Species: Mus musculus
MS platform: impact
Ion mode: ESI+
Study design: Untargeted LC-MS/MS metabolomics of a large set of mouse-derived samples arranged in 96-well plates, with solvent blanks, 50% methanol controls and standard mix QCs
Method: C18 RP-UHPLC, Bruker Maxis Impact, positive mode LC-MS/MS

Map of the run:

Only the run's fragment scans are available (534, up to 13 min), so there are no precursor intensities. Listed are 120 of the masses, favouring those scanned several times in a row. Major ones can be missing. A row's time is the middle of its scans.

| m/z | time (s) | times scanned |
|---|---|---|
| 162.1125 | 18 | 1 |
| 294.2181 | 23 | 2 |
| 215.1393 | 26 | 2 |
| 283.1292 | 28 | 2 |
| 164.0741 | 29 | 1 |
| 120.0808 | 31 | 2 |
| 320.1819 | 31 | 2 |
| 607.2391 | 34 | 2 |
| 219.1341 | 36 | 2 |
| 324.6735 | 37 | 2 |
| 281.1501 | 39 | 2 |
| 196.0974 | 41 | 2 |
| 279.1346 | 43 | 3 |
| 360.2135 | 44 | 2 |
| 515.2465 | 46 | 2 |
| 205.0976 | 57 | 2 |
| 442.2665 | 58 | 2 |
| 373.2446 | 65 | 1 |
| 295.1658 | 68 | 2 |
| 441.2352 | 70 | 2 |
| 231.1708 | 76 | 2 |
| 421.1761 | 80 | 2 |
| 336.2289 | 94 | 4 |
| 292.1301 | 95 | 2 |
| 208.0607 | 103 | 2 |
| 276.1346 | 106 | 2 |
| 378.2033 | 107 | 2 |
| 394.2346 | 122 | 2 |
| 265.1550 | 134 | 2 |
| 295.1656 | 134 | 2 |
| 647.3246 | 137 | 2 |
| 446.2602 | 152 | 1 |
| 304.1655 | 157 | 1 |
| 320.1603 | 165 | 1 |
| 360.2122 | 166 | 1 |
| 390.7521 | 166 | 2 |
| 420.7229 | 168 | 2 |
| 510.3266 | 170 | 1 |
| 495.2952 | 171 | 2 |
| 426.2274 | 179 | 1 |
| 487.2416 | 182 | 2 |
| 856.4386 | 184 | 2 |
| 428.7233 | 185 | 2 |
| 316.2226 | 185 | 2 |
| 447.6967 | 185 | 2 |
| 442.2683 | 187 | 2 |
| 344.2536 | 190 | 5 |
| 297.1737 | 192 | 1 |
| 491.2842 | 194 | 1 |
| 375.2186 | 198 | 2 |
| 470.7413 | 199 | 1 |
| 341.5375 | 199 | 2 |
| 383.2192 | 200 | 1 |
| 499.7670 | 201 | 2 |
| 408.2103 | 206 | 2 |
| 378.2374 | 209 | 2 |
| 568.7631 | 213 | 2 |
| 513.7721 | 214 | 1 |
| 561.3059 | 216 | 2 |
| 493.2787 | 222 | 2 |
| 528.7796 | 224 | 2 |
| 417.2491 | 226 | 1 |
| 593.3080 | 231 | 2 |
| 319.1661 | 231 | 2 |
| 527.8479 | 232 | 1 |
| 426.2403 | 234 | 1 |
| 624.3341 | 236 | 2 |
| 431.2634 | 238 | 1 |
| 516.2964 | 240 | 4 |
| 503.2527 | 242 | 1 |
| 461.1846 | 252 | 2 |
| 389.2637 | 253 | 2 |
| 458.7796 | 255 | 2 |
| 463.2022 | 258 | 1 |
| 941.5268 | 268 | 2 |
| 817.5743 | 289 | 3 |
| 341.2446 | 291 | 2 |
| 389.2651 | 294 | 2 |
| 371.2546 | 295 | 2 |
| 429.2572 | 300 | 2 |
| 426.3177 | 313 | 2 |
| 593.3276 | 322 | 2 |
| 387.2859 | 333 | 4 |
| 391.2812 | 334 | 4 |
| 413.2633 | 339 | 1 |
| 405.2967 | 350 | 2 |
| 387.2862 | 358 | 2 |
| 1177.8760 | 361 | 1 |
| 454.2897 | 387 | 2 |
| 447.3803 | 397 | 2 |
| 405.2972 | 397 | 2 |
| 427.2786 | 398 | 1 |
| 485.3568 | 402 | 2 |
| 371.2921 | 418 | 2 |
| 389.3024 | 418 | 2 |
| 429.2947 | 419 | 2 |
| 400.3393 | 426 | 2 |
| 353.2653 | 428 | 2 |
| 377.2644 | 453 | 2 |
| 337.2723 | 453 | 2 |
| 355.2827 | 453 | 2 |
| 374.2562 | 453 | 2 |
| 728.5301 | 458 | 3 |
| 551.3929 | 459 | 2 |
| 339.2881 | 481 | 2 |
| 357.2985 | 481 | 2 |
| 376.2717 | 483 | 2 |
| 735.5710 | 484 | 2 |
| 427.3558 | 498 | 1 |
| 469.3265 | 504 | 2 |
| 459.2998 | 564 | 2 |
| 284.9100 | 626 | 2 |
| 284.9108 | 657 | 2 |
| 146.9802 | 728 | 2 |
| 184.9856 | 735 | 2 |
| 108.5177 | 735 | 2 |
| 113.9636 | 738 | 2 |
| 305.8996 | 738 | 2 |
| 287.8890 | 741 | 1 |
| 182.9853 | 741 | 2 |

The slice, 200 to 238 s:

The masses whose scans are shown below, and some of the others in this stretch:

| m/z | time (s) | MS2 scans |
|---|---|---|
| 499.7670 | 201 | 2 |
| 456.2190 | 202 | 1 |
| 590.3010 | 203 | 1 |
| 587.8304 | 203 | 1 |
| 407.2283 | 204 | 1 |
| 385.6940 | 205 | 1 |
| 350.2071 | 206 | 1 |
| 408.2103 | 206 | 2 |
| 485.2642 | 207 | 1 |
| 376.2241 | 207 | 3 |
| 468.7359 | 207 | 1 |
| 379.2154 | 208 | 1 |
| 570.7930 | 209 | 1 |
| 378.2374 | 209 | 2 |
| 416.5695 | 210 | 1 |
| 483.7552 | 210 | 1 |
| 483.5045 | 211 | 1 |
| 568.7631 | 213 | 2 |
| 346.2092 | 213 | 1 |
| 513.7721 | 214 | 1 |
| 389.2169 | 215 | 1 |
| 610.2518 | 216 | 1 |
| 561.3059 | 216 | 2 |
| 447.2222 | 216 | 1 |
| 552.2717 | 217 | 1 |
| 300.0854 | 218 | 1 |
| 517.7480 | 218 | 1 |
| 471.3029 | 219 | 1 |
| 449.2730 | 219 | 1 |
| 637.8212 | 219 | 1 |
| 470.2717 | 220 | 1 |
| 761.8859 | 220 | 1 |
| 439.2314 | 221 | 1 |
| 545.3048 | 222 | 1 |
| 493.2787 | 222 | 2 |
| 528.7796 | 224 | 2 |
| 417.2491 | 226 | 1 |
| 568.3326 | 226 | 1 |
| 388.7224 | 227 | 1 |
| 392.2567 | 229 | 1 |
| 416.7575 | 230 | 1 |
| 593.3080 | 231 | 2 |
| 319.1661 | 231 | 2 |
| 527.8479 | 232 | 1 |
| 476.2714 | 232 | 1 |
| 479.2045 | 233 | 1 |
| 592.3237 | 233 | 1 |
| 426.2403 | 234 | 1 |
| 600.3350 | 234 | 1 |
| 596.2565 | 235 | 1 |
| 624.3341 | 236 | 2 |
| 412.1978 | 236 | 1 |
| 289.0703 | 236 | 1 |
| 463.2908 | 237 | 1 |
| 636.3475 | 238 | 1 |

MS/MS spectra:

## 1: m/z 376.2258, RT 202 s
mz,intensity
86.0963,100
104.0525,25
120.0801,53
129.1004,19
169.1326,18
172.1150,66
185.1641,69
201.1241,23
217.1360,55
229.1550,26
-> [M+H]+ of C17H33N3O4S; a weak lead is Met-Leu-Leu, CSCCC(N)C(=O)NC(CC(C)C)C(=O)NC(CC(C)C)C(=O)O or something close to it. This scan alone may not settle the call.
Annotated peaks: 217.1360 C10H21N2OS+ | 185.1641 C10H21N2O+ | 172.1150 C9H18NS+ | 169.1326 C9H17N2O+ | 104.0525 C4H10NS+ | 86.0963 C5H12N+

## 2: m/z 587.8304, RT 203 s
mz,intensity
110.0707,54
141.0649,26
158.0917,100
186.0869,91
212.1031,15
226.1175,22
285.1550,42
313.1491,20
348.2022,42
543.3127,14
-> Not annotated.

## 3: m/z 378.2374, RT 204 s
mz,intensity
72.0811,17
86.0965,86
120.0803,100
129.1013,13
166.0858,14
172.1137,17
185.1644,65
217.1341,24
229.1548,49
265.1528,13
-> [M+H]+ of C20H31N3O4; a weak lead is Val-Leu-Phe, CC(C)CC(NC(=O)C(N)C(C)C)C(=O)NC(Cc1ccccc1)C(=O)O or something close to it. Class: Polypeptides.
Annotated peaks: 265.1528 C14H21N2O3+ | 217.1341 C13H17N2O+ | 185.1644 C10H21N2O+ | 166.0858 C9H12NO2+ | 86.0965 C5H12N+ | 72.0811 C4H10N+

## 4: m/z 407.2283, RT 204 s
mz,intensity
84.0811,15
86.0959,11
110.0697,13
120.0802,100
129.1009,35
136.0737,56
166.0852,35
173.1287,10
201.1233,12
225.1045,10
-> Tentative composition C20H31N4O5+. This spectrum alone may not be enough to confirm it.
Ranked candidates for C20H30N4O5 [M+H]+: Ile-Gln-Phe, CCC(C)C(N)C(=O)NC(CCC(N)=O)C(=O)NC(Cc1ccccc1)C(=O)O: 0.19 | Leu-Gln-Phe, CC(C)CC(N)C(=O)NC(CCC(N)=O)C(=O)NC(Cc1ccccc1)C(=O)O: 0.06 | other: 0.75
Annotated peaks: 201.1233 C9H17N2O3+ | 173.1287 C8H17N2O2+ | 166.0852 C9H12NO2+ | 136.0737 C8H10NO+ | 110.0697 C5H8N3+ | 86.0959 C5H12N+ | 84.0811 C5H10N+

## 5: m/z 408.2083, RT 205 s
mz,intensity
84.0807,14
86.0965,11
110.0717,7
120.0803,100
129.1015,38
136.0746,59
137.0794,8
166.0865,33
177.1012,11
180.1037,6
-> Ion C20H30N3O6+, likely [M+H]+ of C20H29N3O6; structure open.
Annotated peaks: 177.1012 C10H13N2O+ | 166.0865 C9H12NO2+ | 136.0746 C8H10NO+ | 86.0965 C5H12N+ | 84.0807 C5H10N+

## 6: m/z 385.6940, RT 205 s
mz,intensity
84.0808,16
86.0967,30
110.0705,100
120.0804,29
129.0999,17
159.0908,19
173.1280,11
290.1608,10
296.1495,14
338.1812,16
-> By mass alone: 86.0967 C5H12N+, 84.0808 C5H10N+.

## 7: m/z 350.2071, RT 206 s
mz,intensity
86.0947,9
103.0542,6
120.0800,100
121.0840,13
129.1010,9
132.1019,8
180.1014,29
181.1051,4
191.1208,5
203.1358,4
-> Ion C18H28N3O4+, likely [M+H]+ of C18H27N3O4; structure open.
Ranked candidates for C18H27N3O4 [M+H]+: Phe-Ala-Ile, CCC(C)C(NC(=O)C(C)NC(=O)C(N)Cc1ccccc1)C(=O)O: 0.10 | Ala-Phe-Leu, CC(C)CC(NC(=O)C(Cc1ccccc1)NC(=O)C(C)N)C(=O)O: 0.05 | other: 0.85
Annotated peaks: 203.1358 C9H19N2O3+ | 180.1014 C10H14NO2+ | 132.1019 C6H14NO2+ | 103.0542 C8H7+ | 86.0947 C5H12N+

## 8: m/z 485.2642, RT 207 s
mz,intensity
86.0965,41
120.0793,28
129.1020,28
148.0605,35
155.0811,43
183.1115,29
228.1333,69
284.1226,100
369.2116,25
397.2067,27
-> By mass alone: 86.0965 C5H12N+.

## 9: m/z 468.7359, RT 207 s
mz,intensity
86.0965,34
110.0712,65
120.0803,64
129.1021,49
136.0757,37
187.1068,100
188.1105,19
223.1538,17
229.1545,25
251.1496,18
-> By mass alone: 86.0965 C5H12N+.

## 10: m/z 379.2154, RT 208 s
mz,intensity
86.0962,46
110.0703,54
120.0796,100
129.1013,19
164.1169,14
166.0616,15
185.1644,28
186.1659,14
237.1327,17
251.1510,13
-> By mass alone: 86.0962 C5H12N+.

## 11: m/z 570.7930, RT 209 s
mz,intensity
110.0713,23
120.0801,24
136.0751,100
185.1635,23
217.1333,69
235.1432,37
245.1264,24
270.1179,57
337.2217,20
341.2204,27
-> No confident match or formula.

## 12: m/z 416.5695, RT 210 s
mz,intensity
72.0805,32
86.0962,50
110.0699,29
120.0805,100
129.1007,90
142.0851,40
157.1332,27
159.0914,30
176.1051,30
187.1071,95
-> By mass alone: 86.0962 C5H12N+, 72.0805 C4H10N+.

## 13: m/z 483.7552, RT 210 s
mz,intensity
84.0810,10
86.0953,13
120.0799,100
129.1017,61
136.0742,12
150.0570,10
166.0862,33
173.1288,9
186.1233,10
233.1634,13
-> By mass alone: 86.0953 C5H12N+, 84.0810 C5H10N+.

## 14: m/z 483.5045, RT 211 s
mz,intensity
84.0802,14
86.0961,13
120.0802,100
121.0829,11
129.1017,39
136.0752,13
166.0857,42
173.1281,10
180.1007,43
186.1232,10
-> By mass alone: 86.0961 C5H12N+, 84.0802 C5H10N+.

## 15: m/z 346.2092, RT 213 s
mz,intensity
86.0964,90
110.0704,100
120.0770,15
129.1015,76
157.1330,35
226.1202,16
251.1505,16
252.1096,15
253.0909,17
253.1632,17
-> By mass alone: 86.0964 C5H12N+. Ranked ion formulas (unconfirmed): C19H28N3O3+ 0.18.

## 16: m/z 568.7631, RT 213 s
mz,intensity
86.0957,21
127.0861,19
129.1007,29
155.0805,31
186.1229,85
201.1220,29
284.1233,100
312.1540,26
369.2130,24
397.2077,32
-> By mass alone: 86.0957 C5H12N+.

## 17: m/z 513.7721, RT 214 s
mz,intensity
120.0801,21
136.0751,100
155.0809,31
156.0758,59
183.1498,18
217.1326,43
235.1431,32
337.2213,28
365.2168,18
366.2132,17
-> Unknown.

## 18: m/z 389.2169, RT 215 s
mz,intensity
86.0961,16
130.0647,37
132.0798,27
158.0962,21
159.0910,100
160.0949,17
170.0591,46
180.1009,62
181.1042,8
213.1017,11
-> [M+H]+ of C20H28N4O4; a weak lead is CC(C)CC(N)C(=O)NC(C)C(=O)NC(Cc1c[nH]c2ccccc12)C(=O)O or something close to it.
Annotated peaks: 213.1017 C13H13N2O+ | 180.1009 C10H14NO2+ | 170.0591 C11H8NO+ | 159.0910 C10H11N2+ | 158.0962 C11H12N+ | 132.0798 C9H10N+ | 130.0647 C9H8N+ | 86.0961 C5H12N+

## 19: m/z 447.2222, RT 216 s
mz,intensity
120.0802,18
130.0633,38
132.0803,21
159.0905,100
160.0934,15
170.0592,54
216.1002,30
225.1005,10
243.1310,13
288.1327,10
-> Ion C22H31N4O6+, likely [M+H]+ of C22H30N4O6; structure open. Class: Polypeptides.
Ranked candidates for C22H30N4O6 [M+H]+: CC(C)CC(NC(=O)C(CCC(=O)O)NC(=O)C(N)Cc1c[nH]c2ccccc12)C(=O)O: 0.13 | CCC(C)C(NC(=O)C(CCC(=O)O)NC(=O)C(N)Cc1c[nH]c2ccccc12)C(=O)O: 0.07 | other: 0.80
Annotated peaks: 288.1327 C15H18N3O3+ | 243.1310 C11H19N2O4+ | 225.1005 C14H13N2O+ | 216.1002 C13H14NO2+ | 170.0592 C11H8NO+ | 159.0905 C10H11N2+ | 132.0803 C9H10N+ | 130.0633 C9H8N+

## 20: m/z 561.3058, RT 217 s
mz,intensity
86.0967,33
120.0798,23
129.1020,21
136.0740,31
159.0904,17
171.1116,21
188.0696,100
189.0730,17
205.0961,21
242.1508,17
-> By mass alone: 86.0967 C5H12N+.

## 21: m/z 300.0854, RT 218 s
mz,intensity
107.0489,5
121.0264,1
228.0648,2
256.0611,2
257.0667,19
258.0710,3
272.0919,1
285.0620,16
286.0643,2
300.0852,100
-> Ion C16H14NO5+, likely [M+H]+ of C16H13NO5; structure open.
Ranked candidates for C16H13NO5 [M+H]+: COc1cc(O)c2c(=O)c(N)c(-c3ccc(O)cc3)oc2c1 (in silico): 0.07 | COc1cc(O)c2c(=O)c(O)c(-c3ccc(O)cc3)[nH]c2c1 (in silico): 0.03 | other: 0.90
Annotated peaks: 300.0852 precursor | 272.0919 C15H14NO4+ (loss of CO) | 256.0611 C14H10NO4+ (loss of C2H4O) | 228.0648 C13H10NO3+ (loss of C3H4O2) | 107.0489 C7H7O+

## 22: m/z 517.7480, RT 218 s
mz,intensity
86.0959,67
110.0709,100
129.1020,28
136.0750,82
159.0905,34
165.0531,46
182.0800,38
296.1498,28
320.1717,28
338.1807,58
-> By mass alone: 86.0959 C5H12N+.

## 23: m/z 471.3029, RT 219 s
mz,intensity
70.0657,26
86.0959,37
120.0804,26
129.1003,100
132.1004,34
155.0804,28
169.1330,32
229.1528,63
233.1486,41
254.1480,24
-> By mass alone: 86.0959 C5H12N+, 70.0657 C4H8N+. Ranked ion formulas (unconfirmed): C24H43N2O7+ 0.10.

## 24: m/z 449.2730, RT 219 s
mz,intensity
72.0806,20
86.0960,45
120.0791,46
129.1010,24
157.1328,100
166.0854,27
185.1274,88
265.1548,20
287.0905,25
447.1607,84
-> Ion C23H37N4O5+, likely [M+H]+ of C23H36N4O5; structure open. This scan alone may not settle the call.
Annotated peaks: 265.1548 C14H21N2O3+ | 185.1274 C9H17N2O2+ | 166.0854 C9H12NO2+ | 157.1328 C8H17N2O+ | 86.0960 C5H12N+ | 72.0806 C4H10N+

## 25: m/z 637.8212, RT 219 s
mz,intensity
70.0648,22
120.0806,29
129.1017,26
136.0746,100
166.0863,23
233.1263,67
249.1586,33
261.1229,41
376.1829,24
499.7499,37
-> By mass alone: 70.0648 C4H8N+.

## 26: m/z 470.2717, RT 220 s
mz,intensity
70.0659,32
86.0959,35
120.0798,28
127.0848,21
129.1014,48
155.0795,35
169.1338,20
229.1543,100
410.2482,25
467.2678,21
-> Neutral losses: C2H4O2 to 410.2482. By mass alone: 169.1338 C9H17N2O+, 86.0959 C5H12N+, 70.0659 C4H8N+.

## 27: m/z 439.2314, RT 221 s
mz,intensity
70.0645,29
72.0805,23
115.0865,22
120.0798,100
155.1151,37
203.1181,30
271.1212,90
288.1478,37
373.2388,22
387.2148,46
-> By mass alone: 115.0865 C5H11N2O+, 72.0805 C4H10N+, 70.0645 C4H8N+. Ranked ion formulas (unconfirmed): C24H31N4O4+ 0.16.

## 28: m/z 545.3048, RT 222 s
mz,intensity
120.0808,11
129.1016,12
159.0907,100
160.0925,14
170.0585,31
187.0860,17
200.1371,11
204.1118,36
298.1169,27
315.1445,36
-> Ion C27H41N6O6+, likely [M+H]+ of C27H40N6O6; structure open.
Ranked candidates for C27H40N6O6 [M+H]+: CC(C)CC(NC(=O)C(NC(=O)C(CCC(N)=O)NC(=O)C(N)Cc1c[nH]c2ccccc12)C(C)C)C(=O)O (in silico): 0.12 | CCC(C)C(NC(=O)C(NC(=O)C(CCC(N)=O)NC(=O)C(N)Cc1c[nH]c2ccccc12)C(C)C)C(=O)O (in silico): 0.07 | other: 0.81
Annotated peaks: 315.1445 C16H19N4O3+ | 298.1169 C16H16N3O3+ | 204.1118 C11H14N3O+ | 200.1371 C9H18N3O2+ | 187.0860 C11H11N2O+ | 170.0585 C11H8NO+ | 159.0907 C10H11N2+

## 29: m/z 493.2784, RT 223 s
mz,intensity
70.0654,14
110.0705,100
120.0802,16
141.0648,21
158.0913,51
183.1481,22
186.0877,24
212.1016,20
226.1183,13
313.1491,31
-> Tentative composition C28H37N4O4+. This spectrum alone may not be enough to confirm it.
Ranked candidates for C28H36N4O4 [M+H]+: O=C1C2c3cc(ccc3OC2c2ccc(O)cc2)C2CC(O)=NCCCN1CCCCNCCCN2: 0.27 | O=C1CC2NCCCNCCCCN(CCCN1)C(=O)C=Cc1ccc(O)c(c1)Oc1ccc2cc1: 0.04 | other: 0.69
Annotated peaks: 313.1491 C18H21N2O3+ | 212.1016 C9H14N3O3+ | 183.1481 C10H19N2O+ | 158.0913 C6H12N3O2+ | 141.0648 C6H9N2O2+ | 110.0705 C5H8N3+ | 70.0654 C4H8N+

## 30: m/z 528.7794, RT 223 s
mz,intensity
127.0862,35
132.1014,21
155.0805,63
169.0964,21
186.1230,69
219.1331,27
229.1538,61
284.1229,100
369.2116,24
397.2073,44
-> No annotation.

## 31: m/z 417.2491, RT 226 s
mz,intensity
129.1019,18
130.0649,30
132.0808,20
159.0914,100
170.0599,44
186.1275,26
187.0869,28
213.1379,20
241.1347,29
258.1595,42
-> [M+H]+ of C22H32N4O4; a weak lead is CC(C)CC(NC(=O)C(NC(=O)C(N)Cc1c[nH]c2ccccc12)C(C)C)C(=O)O or something close to it.
Ranked candidates for C22H32N4O4 [M+H]+: CC(C)CC(NC(=O)C(NC(=O)C(N)Cc1c[nH]c2ccccc12)C(C)C)C(=O)O: 0.24 | CCC(C)C(NC(=O)C(NC(=O)C(N)Cc1c[nH]c2ccccc12)C(C)C)C(=O)O: 0.07 | other: 0.69
Annotated peaks: 258.1595 C15H20N3O+ | 213.1379 C14H17N2+ | 187.0869 C11H11N2O+ | 186.1275 C13H16N+ | 170.0599 C11H8NO+ | 159.0914 C10H11N2+ | 132.0808 C9H10N+ | 130.0649 C9H8N+

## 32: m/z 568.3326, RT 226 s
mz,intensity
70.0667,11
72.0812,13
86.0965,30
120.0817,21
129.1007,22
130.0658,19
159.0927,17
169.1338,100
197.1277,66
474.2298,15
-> Tentative composition C28H52NNaO7P+. This spectrum alone may not be enough to confirm it.

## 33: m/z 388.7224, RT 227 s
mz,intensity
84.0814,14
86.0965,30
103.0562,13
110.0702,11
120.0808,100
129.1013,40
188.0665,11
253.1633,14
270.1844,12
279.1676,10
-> By mass alone: 86.0965 C5H12N+, 84.0814 C5H10N+.

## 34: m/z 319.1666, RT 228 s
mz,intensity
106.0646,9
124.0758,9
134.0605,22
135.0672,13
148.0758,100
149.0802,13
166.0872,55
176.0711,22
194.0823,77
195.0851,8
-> Ion C17H23N2O4+, likely [M+H]+ of C17H22N2O4; structure open.
Annotated peaks: 176.0711 C10H10NO2+ | 148.0758 C9H10NO+ | 134.0605 C8H8NO+ | 124.0758 C7H10NO+ | 106.0646 C7H8N+

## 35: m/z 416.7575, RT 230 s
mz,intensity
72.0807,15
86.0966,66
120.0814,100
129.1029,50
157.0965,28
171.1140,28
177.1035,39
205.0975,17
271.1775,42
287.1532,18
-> By mass alone: 86.0966 C5H12N+, 72.0807 C4H10N+.

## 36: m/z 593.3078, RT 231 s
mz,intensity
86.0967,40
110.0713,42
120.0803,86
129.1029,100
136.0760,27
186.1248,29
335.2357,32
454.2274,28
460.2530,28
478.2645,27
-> By mass alone: 86.0967 C5H12N+.

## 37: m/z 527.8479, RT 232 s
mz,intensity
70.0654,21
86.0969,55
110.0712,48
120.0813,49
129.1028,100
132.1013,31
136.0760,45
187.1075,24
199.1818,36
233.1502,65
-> By mass alone: 86.0969 C5H12N+, 70.0654 C4H8N+.

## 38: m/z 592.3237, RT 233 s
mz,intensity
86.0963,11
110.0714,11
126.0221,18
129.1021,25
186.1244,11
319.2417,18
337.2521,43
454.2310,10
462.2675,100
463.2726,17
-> By mass alone: 86.0963 C5H12N+.

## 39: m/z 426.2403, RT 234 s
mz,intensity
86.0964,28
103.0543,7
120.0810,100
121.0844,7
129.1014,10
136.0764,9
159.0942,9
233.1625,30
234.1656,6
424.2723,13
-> Ion C24H32N3O4+, likely [M+H]+ of C24H31N3O4; structure open. Class: Polypeptides.
Ranked candidates for C24H31N3O4 [M+H]+: Phe-Leu-Phe, CC(C)CC(NC(=O)C(N)Cc1ccccc1)C(=O)NC(Cc1ccccc1)C(=O)O: 0.25 | Leu-Phe-Phe, CC(C)CC(N)C(=O)NC(Cc1ccccc1)C(=O)NC(Cc1ccccc1)C(=O)O: 0.14 | Phe-Phe-Leu, CC(C)CC(NC(=O)C(Cc1ccccc1)NC(=O)C(N)Cc1ccccc1)C(=O)O: 0.04 | Phe-Ile-Phe, CCC(C)C(NC(=O)C(N)Cc1ccccc1)C(=O)NC(Cc1ccccc1)C(=O)O: 0.03 | other: 0.54
Annotated peaks: 233.1625 C14H21N2O+ | 136.0764 C8H10NO+ | 103.0543 C8H7+ | 86.0964 C5H12N+

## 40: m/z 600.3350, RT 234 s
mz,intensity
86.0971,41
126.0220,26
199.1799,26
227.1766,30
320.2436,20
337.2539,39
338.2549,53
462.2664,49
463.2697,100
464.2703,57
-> By mass alone: 86.0971 C5H12N+.

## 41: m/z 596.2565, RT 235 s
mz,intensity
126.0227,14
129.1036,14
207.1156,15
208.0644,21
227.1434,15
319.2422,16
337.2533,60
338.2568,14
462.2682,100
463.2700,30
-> [M+H]+ of C26H45NO10S2; a weak lead is 3-Sulfocholyltaurine, CC(CCC(=O)NCCS(=O)(=O)O)C1CCC2C3C(O)CC4CC(OS(=O)(=O)O)CCC4(C)C3CC(O)C12C or something close to it.
Ranked candidates for C26H45NO10S2 [M+H]+: 3-Sulfocholyltaurine, CC(CCC(=O)NCCS(=O)(=O)O)C1CCC2C3C(O)CC4CC(OS(=O)(=O)O)CCC4(C)C3CC(O)C12C: 0.40 | CC(CCC(=O)NCCS(=O)(=O)O)C1CCC2C3C(OS(=O)(=O)O)CC4CC(O)CCC4(C)C3CC(O)C12C: 0.13 | CC(CCC(=O)NCCS(=O)(=O)O)C1CCC2C3C(OS(=O)(=O)O)C(O)C4CC(O)CCC4(C)C3CCC12C: 0.06 | other: 0.41
Annotated peaks: 208.0644 C7H14NO4S+ | 207.1156 C16H15+ | 126.0227 C2H8NO3S+

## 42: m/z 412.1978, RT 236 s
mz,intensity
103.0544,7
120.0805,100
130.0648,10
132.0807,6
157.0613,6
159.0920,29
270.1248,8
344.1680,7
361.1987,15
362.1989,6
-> By mass alone: 130.0648 C9H8N+.

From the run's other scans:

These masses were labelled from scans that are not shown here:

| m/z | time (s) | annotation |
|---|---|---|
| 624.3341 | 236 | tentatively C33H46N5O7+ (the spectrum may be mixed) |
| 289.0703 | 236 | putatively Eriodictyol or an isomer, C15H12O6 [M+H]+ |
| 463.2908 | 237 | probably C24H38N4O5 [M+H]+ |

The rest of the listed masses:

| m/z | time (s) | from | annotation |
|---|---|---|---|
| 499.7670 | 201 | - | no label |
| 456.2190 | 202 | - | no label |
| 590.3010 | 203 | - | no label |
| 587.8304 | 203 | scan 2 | no label |
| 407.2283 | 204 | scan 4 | tentatively C20H31N4O5+ |
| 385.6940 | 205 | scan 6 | no label |
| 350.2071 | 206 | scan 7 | probably C18H27N3O4 [M+H]+ |
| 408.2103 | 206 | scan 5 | probably C20H29N3O6 [M+H]+ |
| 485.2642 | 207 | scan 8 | no label |
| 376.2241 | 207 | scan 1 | tentatively Met-Leu-Leu or an isomer, C17H33N3O4S [M+H]+ |
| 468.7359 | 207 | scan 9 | no label |
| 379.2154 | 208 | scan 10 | no label |
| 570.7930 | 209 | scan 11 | no label |
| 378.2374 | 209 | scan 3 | tentatively Val-Leu-Phe or an isomer, C20H31N3O4 [M+H]+ |
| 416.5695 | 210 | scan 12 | no label |
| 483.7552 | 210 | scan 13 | no label |
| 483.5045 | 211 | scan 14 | no label |
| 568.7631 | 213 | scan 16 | no label |
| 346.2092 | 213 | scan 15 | no label |
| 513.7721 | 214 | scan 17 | no label |
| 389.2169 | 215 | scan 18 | tentatively CC(C)CC(N)C(=O)NC(C)C(=O)NC(Cc1c[nH]c2ccccc12)C(=O)O or an isomer, C20H28N4O4 [M+H]+ |
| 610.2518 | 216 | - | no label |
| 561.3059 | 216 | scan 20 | no label |
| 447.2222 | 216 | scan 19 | probably C22H30N4O6 [M+H]+ |
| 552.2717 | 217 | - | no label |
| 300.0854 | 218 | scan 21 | probably C16H13NO5 [M+H]+ |
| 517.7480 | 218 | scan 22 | no label |
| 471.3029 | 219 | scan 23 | no label |
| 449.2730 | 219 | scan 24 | probably C23H36N4O5 [M+H]+ |
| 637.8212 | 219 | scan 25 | no label |
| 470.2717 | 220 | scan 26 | no label |
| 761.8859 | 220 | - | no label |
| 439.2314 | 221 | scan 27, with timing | probably [M+Na]+ of the molecule that gives 417.2491 (C22H32N4O4) |
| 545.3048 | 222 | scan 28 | probably C27H40N6O6 [M+H]+ |
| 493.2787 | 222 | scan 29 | tentatively C28H37N4O4+ |
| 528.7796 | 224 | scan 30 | no label |
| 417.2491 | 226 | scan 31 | tentatively CC(C)CC(NC(=O)C(NC(=O)C(N)Cc1c[nH]c2ccccc12)C(C)C)C(=O)O or an isomer, C22H32N4O4 [M+H]+ |
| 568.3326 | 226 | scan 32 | tentatively C28H52NNaO7P+ |
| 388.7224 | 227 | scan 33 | no label |
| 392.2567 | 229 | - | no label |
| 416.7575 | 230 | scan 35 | no label |
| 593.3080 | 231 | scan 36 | no label |
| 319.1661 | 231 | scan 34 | probably C17H22N2O4 [M+H]+ |
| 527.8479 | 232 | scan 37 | no label |
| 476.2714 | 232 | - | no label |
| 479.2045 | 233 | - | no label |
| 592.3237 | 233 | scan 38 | no label |
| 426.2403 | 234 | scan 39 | probably C24H31N3O4 [M+H]+ |
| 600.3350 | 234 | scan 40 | no label |
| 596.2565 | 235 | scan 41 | tentatively 3-Sulfocholyltaurine or an isomer, C26H45NO10S2 [M+H]+ |
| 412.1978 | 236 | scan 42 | no label |
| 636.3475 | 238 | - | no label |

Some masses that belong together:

- At 226 s, 2 masses probably come from one molecule, tentatively CC(C)CC(NC(=O)C(NC(=O)C(N)Cc1c[nH]c2ccccc12)C(C)C)C(=O)O or an isomer (C22H32N4O4): 417.2491 [M+H]+ and 439.2314 [M+Na]+.